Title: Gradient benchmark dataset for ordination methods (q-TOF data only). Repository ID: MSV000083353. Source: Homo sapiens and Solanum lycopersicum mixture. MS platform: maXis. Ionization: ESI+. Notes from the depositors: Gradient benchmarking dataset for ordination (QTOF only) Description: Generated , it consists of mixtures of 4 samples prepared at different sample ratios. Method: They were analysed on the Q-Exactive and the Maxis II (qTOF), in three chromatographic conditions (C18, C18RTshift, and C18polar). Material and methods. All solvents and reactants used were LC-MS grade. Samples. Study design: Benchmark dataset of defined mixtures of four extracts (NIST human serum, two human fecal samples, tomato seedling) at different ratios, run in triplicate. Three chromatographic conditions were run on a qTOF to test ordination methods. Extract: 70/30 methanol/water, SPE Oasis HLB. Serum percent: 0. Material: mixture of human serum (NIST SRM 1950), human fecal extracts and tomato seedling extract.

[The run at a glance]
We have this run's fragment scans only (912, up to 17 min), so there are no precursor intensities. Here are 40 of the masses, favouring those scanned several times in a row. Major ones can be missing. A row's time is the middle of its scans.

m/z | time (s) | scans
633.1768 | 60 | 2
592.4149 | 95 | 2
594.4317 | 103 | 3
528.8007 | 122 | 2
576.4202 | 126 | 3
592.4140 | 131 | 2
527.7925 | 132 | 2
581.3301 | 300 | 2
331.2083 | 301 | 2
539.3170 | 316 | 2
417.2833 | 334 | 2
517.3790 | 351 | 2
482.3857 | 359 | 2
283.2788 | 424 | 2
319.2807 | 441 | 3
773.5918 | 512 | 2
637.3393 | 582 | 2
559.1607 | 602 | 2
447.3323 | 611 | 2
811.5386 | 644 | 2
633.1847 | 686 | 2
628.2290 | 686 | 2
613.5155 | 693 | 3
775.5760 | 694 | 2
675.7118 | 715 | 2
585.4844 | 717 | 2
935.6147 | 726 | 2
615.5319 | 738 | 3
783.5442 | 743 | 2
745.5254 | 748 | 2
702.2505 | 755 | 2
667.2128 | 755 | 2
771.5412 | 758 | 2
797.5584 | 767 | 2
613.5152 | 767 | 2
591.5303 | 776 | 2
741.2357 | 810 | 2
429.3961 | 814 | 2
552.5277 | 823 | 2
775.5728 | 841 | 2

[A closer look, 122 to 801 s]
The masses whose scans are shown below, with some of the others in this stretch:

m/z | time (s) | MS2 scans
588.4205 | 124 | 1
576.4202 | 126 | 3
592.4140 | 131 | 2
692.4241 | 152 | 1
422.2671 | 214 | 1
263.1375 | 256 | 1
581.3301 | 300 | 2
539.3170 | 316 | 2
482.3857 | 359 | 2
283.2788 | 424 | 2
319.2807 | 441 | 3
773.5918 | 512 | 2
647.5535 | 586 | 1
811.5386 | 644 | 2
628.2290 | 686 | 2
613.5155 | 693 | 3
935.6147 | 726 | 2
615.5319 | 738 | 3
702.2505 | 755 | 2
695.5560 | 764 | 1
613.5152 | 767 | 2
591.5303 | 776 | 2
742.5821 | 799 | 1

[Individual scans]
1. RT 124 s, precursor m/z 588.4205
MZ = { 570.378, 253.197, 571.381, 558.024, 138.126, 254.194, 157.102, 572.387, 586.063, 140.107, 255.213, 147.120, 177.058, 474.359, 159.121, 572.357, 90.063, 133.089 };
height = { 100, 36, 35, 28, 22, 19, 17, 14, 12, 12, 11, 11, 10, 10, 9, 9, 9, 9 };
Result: Best ion formula, uncertain: C30H58N3O8+. This ion alone may not settle the call.

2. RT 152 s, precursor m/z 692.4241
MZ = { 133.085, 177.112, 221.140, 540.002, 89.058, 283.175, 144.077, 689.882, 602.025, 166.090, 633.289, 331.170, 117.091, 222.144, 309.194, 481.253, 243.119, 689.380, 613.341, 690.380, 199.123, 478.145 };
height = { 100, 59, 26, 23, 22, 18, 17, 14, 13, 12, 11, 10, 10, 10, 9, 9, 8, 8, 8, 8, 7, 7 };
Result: Best ion formula, uncertain: C34H62NO13+. Estimated probability 0.54.
Annotated peaks: 89.058: C4H9O2+; 117.091: C6H13O2+; 133.085: C6H13O3+; 177.112: C8H17O4+; 243.119: C19H15+; 283.175: C12H27O7+; 331.170: C23H23O2+

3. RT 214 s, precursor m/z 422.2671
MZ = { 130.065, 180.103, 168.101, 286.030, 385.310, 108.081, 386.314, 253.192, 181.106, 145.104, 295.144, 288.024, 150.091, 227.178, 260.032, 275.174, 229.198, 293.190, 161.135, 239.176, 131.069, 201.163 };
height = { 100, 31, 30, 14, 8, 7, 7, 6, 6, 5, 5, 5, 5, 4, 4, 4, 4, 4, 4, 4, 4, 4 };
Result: Best ion formula, uncertain: C20H41NO6P+. This ion alone may not settle the call. Estimated probability 0.57.
Annotated peaks: 108.081: C7H10N+; 130.065: C9H8N+; 150.091: C9H12NO+; 168.101: C9H14NO2+; 180.103: C10H14NO2+; 227.178: C17H23+; 253.192: C12H30O3P+; 275.174: C14H28O3P+

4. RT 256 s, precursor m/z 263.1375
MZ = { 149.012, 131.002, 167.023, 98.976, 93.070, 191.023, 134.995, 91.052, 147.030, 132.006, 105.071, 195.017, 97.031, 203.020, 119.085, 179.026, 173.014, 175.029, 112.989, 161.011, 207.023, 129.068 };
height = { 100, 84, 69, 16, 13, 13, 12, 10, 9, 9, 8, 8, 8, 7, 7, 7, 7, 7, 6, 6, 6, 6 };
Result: Likely metal adduct ion. Estimated probability 0.50.

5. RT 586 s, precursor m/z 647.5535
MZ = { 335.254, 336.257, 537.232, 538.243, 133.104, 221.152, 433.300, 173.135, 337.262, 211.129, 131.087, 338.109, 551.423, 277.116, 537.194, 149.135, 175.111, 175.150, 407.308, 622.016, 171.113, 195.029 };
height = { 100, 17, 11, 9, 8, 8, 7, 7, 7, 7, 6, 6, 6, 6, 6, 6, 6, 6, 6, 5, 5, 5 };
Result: Best ion formula, uncertain: C41H75O5+.
Annotated peaks: 131.087: C10H11+; 175.111: C12H15O+; 221.152: C14H21O2+; 335.254: C21H35O3+

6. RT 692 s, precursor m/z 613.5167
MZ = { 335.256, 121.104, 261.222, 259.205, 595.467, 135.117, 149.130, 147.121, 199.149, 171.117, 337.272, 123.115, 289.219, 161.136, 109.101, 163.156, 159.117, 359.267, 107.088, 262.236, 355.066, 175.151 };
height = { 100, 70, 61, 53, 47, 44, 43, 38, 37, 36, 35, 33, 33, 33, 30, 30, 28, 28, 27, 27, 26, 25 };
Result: Best ion formula, uncertain: C40H69O4+. Estimated probability 0.53.
Annotated peaks: 109.101: C8H13+; 123.115: C9H15+; 135.117: C10H15+; 159.117: C12H15+; 171.117: C13H15+; 199.149: C15H19+; 259.205: C18H27O+; 261.222: C18H29O+; 289.219: C19H29O2+; 335.256: C21H35O3+; 337.272: C21H37O3+

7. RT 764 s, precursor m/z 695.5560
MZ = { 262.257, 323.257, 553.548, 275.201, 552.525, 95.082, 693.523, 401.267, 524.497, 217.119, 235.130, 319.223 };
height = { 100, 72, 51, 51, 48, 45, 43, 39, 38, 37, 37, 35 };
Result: Likely inorganic or metal-containing ion. A better scan would help confirm this. Estimated probability 0.58.

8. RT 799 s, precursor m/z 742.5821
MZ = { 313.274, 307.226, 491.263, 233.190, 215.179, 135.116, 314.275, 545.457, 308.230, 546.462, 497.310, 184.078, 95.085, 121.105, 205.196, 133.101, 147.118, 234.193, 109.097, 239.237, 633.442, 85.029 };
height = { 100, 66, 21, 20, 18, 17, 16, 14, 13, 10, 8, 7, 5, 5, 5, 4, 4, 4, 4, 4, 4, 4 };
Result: Best ion formula, uncertain: C42H81NO7P+. Estimated probability 0.42.
Annotated peaks: 95.085: C7H11+; 133.101: C10H13+; 135.116: C10H15+; 147.118: C11H15+; 205.196: C15H25+; 215.179: C16H23+; 233.190: C16H25O+; 307.226: C19H31O3+; 313.274: C19H37O3+; 545.457: C35H61O4+; 546.462: C31H65NO4P+

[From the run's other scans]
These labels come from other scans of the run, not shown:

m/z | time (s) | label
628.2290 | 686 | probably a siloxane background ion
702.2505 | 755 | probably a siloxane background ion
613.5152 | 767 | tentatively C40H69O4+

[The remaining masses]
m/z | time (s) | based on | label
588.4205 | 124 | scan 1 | tentatively C30H58N3O8+
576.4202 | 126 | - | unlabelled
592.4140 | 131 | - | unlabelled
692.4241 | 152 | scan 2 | tentatively C34H62NO13+, in a PEG-type series, so probably a contaminant
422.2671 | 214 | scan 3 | tentatively C20H41NO6P+
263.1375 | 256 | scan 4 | probably a metal adduct ion
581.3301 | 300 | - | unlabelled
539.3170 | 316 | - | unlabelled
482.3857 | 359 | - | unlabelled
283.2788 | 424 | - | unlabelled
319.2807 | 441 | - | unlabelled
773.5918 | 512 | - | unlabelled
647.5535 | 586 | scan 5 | tentatively C41H75O5+
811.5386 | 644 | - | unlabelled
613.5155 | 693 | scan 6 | tentatively C40H69O4+
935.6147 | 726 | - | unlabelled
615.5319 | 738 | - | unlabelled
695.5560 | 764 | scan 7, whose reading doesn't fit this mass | unlabelled
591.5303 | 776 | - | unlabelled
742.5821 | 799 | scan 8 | tentatively C42H81NO7P+